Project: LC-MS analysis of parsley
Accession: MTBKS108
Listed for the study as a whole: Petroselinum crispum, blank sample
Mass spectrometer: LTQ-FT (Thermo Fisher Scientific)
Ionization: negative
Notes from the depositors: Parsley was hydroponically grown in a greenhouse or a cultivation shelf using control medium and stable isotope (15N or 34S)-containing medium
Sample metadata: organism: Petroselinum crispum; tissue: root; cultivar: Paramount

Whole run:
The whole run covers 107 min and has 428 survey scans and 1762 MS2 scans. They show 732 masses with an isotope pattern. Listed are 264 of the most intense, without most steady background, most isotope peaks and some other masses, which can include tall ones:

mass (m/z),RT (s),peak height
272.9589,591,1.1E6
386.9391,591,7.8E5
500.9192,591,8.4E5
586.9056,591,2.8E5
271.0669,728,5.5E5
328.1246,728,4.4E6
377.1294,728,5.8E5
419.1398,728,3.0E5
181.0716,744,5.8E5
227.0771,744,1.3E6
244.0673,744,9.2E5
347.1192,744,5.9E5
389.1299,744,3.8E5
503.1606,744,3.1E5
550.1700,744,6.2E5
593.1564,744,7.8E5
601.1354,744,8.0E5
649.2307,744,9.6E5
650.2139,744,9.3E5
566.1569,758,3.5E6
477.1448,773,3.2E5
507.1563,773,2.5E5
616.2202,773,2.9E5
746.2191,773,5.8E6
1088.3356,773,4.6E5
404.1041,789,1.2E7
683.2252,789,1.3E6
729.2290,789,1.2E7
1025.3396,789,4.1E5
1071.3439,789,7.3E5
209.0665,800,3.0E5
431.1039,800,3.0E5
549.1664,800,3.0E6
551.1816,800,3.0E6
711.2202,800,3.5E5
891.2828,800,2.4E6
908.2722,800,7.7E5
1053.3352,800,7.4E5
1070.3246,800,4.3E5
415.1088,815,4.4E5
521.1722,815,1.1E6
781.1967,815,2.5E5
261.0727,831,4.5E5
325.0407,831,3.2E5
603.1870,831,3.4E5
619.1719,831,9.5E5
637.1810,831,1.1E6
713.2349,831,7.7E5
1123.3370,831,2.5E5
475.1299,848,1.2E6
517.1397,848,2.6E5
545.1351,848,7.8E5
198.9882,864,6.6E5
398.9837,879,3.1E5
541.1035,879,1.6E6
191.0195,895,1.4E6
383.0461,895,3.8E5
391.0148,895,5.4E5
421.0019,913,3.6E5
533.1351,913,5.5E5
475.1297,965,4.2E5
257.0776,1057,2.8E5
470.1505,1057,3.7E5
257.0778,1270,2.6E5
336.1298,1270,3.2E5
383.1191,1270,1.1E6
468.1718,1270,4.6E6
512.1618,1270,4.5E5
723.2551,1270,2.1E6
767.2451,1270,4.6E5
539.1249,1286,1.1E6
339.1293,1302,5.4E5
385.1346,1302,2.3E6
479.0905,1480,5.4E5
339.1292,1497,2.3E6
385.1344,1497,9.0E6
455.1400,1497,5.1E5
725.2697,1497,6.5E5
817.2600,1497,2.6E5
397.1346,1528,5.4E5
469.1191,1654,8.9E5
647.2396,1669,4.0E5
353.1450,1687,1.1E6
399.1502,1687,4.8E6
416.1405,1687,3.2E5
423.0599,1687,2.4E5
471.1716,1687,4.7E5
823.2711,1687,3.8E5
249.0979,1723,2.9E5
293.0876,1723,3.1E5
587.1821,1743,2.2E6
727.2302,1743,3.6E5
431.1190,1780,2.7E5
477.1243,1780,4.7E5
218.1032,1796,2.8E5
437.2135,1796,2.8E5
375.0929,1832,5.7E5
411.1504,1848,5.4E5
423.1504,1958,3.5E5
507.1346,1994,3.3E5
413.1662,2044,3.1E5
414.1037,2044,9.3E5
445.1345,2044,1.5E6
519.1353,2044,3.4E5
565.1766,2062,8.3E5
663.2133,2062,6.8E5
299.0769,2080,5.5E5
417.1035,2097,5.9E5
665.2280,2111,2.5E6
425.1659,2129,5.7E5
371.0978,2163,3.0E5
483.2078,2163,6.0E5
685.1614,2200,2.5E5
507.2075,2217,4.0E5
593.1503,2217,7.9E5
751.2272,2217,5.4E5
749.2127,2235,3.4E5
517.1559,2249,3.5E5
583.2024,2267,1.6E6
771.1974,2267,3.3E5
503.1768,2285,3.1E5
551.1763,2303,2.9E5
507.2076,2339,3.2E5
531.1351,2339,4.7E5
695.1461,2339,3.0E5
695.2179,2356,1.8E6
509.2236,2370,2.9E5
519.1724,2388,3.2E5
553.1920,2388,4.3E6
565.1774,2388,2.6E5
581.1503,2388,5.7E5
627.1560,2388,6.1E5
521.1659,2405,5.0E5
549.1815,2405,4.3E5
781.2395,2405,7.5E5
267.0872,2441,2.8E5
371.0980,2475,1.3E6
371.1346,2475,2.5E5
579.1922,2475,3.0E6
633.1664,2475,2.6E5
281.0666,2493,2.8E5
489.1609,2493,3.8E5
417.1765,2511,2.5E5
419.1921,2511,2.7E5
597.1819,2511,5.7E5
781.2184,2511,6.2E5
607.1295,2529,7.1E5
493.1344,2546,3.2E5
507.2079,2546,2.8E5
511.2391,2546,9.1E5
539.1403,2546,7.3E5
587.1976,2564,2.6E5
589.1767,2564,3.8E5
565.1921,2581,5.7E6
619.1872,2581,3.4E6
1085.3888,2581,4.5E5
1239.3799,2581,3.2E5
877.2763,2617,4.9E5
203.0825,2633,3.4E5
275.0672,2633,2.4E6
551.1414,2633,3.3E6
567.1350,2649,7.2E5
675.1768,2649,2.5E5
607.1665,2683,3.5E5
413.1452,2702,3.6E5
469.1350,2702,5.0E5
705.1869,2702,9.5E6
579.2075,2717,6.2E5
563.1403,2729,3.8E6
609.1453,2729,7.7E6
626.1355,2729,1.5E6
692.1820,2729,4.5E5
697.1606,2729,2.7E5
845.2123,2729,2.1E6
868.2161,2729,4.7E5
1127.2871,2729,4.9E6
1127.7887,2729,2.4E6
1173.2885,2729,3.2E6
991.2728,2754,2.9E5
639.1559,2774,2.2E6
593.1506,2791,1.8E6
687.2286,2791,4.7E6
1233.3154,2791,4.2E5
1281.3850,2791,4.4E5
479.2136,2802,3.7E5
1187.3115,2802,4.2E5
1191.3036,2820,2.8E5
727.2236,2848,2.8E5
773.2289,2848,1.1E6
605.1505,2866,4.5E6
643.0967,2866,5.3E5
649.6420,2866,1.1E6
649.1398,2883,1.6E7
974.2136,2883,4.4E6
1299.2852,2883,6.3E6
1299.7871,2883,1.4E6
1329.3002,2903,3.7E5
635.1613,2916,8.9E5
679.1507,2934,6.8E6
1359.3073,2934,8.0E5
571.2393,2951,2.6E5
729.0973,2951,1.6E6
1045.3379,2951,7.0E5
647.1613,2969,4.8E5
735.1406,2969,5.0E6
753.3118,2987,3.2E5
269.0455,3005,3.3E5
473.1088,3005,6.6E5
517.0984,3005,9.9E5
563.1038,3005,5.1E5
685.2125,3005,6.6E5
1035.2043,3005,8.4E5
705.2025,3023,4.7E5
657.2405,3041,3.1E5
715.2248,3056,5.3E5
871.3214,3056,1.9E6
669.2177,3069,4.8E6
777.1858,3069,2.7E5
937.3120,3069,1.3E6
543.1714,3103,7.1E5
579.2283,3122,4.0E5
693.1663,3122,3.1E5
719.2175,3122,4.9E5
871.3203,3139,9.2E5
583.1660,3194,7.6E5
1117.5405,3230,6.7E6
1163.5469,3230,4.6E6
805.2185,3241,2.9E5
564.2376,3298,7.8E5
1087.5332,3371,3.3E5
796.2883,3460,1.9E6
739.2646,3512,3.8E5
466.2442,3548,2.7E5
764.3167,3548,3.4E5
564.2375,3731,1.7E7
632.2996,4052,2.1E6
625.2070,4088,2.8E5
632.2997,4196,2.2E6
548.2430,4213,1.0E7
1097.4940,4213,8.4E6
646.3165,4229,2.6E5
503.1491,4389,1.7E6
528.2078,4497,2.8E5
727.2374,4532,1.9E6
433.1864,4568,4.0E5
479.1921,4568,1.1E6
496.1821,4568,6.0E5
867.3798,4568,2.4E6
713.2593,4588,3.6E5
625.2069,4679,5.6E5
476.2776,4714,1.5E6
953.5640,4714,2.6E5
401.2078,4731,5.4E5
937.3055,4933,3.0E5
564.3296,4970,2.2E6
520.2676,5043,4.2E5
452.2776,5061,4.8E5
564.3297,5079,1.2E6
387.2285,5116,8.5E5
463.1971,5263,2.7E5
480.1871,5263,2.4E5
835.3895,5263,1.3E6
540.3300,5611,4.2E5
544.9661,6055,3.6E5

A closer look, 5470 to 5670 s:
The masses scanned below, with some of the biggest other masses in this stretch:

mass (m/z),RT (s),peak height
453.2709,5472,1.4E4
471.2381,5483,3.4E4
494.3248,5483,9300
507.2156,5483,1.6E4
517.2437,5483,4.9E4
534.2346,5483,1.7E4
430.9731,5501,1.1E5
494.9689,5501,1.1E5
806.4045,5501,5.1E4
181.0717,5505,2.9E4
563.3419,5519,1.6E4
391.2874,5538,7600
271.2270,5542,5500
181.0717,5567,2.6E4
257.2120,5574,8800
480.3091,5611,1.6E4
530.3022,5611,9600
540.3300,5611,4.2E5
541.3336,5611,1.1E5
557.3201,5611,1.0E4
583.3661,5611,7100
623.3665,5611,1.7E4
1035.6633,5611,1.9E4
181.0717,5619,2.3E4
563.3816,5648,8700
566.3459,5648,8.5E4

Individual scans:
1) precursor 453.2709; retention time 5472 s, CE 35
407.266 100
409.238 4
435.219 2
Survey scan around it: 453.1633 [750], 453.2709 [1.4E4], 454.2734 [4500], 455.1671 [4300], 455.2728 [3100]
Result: Precursor loses CH2O2 to 407.266. Candidate ion formulas, none certain: C21H41O10- 0.74; C22H37N4O6- 0.23.

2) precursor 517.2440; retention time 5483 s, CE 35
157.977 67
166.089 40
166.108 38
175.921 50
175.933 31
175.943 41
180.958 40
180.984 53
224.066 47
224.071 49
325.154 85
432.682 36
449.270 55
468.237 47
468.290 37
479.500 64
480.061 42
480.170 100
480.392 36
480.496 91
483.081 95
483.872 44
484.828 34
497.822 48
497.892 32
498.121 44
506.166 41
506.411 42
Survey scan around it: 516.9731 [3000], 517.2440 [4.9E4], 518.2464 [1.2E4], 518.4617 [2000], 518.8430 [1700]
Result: Best ion formula, uncertain: C28H37O9-. Another ion of the same compound would help confirm this. Much of the strong signal is not assigned to this ion.

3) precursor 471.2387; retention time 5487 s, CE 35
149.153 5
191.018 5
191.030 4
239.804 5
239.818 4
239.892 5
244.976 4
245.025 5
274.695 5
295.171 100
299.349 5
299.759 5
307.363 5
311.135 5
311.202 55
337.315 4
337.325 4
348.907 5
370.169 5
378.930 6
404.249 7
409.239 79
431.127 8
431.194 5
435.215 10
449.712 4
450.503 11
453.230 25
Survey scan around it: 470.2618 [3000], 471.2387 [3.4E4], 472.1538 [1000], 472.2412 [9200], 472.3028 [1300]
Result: Comes out with scan 2, and the two masses fit one molecule, C27H36O7, as [M+HCOO]- there and [M-H]- here. That would make the ion C27H35O7-.
Peaks:
- 295.171 C20H23O2-
- 311.202 C21H27O2-
- 409.239 C26H33O4-
- 453.230 C27H33O6-
Chance of each structure for C27H36O7 [M-H]-:
- 20-hydroxylucidenic acid F, CC(O)(CCC(=O)O)C1CC(=O)C2(C)C3=C(C(=O)CC12C)C1(C)CCC(=O)C(C)(C)C1CC3=O: 15%
- none of these: 85%

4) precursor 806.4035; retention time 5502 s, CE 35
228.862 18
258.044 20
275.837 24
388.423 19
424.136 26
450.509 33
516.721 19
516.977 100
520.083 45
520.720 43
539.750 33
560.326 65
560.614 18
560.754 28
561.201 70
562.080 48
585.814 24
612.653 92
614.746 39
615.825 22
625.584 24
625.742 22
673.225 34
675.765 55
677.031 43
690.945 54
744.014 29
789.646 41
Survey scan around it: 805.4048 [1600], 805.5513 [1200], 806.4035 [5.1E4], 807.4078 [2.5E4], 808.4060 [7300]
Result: Best ion formula, uncertain: C45H53FN7O6-. Much of the strong signal is not assigned to this ion.

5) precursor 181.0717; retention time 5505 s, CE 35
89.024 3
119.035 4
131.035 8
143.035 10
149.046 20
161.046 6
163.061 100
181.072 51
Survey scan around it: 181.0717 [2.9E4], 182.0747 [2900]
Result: Likely Mannitol, OCC(O)C(O)C(O)C(O)CO or a close isomer (C6H14O6, [M-H]-). Estimated probability 0.89. Likely class: Organooxygen compounds.
Peaks:
- 131.035 C5H7O4-
- 149.046 C5H9O5-
- 163.061 C6H11O5-
- 181.072 precursor

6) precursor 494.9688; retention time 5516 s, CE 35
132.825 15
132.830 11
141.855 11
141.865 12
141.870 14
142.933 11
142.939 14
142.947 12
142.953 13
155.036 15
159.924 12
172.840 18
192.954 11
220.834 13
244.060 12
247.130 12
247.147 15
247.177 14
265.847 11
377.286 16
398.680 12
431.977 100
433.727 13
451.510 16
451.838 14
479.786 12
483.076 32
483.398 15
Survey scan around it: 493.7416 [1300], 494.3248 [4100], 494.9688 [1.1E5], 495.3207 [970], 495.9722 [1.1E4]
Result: Likely inorganic or metal-containing ion. Estimated probability 0.65.

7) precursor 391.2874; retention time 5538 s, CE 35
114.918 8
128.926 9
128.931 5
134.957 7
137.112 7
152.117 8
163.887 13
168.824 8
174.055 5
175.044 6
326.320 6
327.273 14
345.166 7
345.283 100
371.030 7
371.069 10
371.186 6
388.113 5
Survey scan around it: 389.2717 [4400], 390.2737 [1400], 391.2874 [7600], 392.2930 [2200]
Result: Precursor loses CH2O2 to 345.283, CH2O2 + H2O to 327.273.

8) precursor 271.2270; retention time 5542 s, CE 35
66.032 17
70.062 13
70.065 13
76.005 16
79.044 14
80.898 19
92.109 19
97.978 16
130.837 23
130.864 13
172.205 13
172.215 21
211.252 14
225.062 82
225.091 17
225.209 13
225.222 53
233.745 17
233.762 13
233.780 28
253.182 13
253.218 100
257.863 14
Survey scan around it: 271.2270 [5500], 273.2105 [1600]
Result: Best ion formula, uncertain: C16H31O3-. Much of the strong signal is not assigned to this ion.

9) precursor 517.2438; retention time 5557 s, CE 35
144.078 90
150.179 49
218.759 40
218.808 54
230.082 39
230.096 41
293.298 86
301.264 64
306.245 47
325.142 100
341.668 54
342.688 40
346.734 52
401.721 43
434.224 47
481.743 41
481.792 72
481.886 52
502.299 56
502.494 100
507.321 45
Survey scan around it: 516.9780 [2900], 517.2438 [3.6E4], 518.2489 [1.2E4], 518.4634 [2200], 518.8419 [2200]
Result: Best ion formula, uncertain: C28H37O9-. Another ion of the same compound would help confirm this. Much of the strong signal is not assigned to this ion.

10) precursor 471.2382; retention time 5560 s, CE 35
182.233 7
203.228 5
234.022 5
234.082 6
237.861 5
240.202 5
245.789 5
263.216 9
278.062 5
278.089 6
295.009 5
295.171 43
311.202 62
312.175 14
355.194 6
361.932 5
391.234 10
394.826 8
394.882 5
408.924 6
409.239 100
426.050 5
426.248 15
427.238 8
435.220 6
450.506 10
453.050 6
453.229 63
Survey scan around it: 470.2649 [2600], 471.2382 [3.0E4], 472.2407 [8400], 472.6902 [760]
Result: This mass peaks at the same time as that of scan 2, and the two masses fit one molecule, C27H36O7, as [M+HCOO]- there and [M-H]- here. So this ion is probably C27H35O7-.
Peaks:
- 295.171 C20H23O2-
- 311.202 C21H27O2-
- 312.175 C20H24O3-•
- 409.239 C26H33O4-
- 453.229 C27H33O6-
Chance of each structure for C27H36O7 [M-H]-:
- 20-hydroxylucidenic acid F, CC(O)(CCC(=O)O)C1CC(=O)C2(C)C3=C(C(=O)CC12C)C1(C)CCC(=O)C(C)(C)C1CC3=O: 13%
- CC1=C(O)C(=O)OC(C(C)C2CCC3(O)C4CC5OC56C(O)C=CC(=O)C6(C)C4CCC23C)C1: 6%
- none of these: 81%

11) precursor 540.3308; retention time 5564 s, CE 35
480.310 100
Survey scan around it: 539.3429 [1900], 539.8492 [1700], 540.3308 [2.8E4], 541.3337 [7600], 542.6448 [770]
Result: Ion formula C25H51NO9P-; adduct and structure open. Estimated probability 0.94.
Peaks:
- 480.310 C23H47NO7P-

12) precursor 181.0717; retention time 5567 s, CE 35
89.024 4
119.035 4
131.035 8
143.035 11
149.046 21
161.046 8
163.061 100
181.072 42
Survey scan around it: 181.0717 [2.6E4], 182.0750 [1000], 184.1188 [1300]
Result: Likely Mannitol, OCC(O)C(O)C(O)C(O)CO or a close isomer (C6H14O6, [M-H]-). Estimated probability 0.89. Likely class: Organooxygen compounds.
Peaks:
- 89.024 C3H5O3-
- 131.035 C5H7O4-
- 149.046 C5H9O5-
- 163.061 C6H11O5-
- 181.072 precursor

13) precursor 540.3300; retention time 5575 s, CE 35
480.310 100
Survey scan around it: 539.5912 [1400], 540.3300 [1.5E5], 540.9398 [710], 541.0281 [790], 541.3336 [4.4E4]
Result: Ion formula C25H51NO9P-; adduct and structure open. Estimated probability 0.91.
Peaks:
- 480.310 C23H47NO7P-

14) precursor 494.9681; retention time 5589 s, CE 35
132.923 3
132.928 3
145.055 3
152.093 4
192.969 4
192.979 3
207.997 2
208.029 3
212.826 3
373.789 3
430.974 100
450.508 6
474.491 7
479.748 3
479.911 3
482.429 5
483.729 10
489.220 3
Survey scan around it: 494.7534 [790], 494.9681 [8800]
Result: Likely inorganic or metal-containing ion. Estimated probability 0.65.

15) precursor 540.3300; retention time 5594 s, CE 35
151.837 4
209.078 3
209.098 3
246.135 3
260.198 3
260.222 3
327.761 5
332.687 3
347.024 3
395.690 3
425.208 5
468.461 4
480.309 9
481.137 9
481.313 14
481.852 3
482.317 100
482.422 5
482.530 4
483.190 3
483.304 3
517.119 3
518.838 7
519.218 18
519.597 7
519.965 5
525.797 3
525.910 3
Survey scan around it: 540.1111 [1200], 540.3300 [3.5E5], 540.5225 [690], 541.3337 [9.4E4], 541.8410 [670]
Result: Best ion formula, uncertain: C25H51NO9P-. A better scan would help confirm this. Much of the strong signal is not assigned to this ion.

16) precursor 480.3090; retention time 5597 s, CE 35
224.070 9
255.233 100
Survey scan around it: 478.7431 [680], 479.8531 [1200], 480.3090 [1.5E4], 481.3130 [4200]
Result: This mass peaks at the same time as that of scan 11, whose fragments include this mass, so it may be a piece formed before the scan. Without that clue: Ion C23H47NO7P-, likely [M-H]- of C23H48NO7P; structure open. Estimated probability 0.96. Likely class: Glycerophospholipids.
Peaks:
- 224.070 C7H15NO5P-
- 255.233 C16H31O2-

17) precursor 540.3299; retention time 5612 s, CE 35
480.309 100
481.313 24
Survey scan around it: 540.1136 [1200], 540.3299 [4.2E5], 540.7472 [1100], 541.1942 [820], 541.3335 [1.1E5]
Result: Best ion formula, uncertain: C25H51NO9P-. Estimated probability 0.66.
Peaks:
- 480.309 C23H47NO7P-

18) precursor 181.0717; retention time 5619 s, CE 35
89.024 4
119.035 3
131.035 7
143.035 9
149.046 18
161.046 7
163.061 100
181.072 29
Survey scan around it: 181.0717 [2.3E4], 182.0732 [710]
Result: Likely Mannitol, OCC(O)C(O)C(O)C(O)CO or a close isomer (C6H14O6, [M-H]-). Estimated probability 0.89. Likely class: Organooxygen compounds.
Peaks:
- 131.035 C5H7O4-
- 149.046 C5H9O5-
- 163.061 C6H11O5-
- 181.072 precursor

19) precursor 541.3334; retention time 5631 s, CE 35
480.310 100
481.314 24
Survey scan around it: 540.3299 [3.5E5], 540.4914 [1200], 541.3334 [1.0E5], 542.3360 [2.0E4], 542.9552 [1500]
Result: Best ion formula, uncertain: C25H51NO9P-. What was isolated is the M+1 isotope of that ion. Estimated probability 0.74.

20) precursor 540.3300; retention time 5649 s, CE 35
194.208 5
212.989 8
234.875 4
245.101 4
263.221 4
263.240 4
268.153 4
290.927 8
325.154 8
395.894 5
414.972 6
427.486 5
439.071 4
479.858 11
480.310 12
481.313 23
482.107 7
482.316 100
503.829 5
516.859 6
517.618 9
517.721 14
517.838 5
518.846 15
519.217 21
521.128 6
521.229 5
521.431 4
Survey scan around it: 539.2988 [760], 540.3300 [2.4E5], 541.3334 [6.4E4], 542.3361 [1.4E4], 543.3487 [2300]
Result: Best ion formula, uncertain: C25H51NO9P-. Much of the strong signal is not assigned to this ion.

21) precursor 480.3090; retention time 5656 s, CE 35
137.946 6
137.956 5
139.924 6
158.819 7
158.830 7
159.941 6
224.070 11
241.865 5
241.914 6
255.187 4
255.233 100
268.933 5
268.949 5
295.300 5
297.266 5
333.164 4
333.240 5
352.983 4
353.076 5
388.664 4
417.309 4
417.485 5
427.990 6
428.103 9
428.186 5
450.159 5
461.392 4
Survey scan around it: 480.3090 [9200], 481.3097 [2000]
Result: This mass peaks at the same time as that of scan 11, which has this ion among its fragments, so it may be a piece broken off in the ion source. Without that clue: Best ion formula, uncertain: C23H47NO7P-. Estimated probability 0.64. Likely class: Glycerophospholipids.
Peaks:
- 224.070 C7H15NO5P-
- 255.233 C16H31O2-
- 295.300 C20H39O-
Chance of each structure for C23H48NO7P [M-H]-:
- CCCCCCCCCCCCCCCC(=O)OCC(O)COP(=O)(O)OCCN(C)C: 23%
- CCCCCCCCCCCCCCCC(=O)OC(COCC)COP(=O)(O)OCCN: 7%
- none of these: 70%

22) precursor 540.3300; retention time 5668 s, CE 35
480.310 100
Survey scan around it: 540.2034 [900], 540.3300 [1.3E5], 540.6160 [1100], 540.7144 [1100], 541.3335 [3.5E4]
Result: Ion formula C25H51NO9P-; adduct and structure open. Estimated probability 0.92.
Peaks:
- 480.310 C23H47NO7P-

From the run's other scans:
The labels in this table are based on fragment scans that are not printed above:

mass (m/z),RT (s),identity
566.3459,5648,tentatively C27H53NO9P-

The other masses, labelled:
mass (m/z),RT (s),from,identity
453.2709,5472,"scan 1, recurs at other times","unknown (perhaps background, or a peak's tail)"
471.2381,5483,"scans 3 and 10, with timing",probably [M-H]- of the molecule that gives 517.2437 (tentatively C27H36O7)
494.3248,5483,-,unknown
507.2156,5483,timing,probably [M+Cl]- of the molecule that gives 517.2437 (tentatively C27H36O7)
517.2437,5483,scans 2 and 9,"tentatively C28H37O9- (the spectrum may be mixed), which with 471.2381, 507.2156 and 534.2346 fits [M+HCOO]- of C27H36O7"
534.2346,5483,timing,probably [M+NO3]- of the molecule that gives 517.2437 (tentatively C27H36O7)
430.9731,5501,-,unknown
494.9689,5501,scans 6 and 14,probably an inorganic or metal-containing ion
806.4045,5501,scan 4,tentatively C45H53FN7O6- (the spectrum may be mixed)
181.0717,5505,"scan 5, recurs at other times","likely Mannitol or an isomer, C6H14O6 [M-H]- (perhaps background, or a peak's tail)"
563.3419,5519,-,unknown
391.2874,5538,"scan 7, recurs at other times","unknown (perhaps background, or a peak's tail)"
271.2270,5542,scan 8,tentatively C16H31O3- (the spectrum may be mixed)
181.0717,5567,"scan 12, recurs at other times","likely Mannitol or an isomer, C6H14O6 [M-H]- (perhaps background, or a peak's tail)"
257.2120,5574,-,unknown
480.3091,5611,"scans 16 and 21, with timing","C23H47NO7P-, probably an in-source fragment of the molecule that gives 540.3300 (C24H50NO7P)"
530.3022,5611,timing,probably [M+Cl]- of the molecule that gives 540.3300 (C24H50NO7P)
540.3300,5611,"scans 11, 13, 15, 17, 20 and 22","C25H51NO9P-, which with 530.3022, 557.3201 and 480.3091 fits [M+HCOO]- of C24H50NO7P"
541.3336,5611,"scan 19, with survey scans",probably an isotope peak of 540.3300
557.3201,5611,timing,probably [M+NO3]- of the molecule that gives 540.3300 (C24H50NO7P)
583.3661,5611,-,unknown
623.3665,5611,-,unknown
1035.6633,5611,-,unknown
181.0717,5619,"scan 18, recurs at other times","likely Mannitol or an isomer, C6H14O6 [M-H]- (perhaps background, or a peak's tail)"
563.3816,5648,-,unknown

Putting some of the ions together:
- At 5483 s, 4 masses probably come from one molecule, C27H36O7: 517.2437 [M+HCOO]-, 471.2381 [M-H]-, 507.2156 [M+Cl]- and 534.2346 [M+NO3]-.
- At 5611 s, 4 masses probably come from one molecule, C24H50NO7P: 540.3300 [M+HCOO]-, 530.3022 [M+Cl]-, 557.3201 [M+NO3]- and 480.3091 fragment.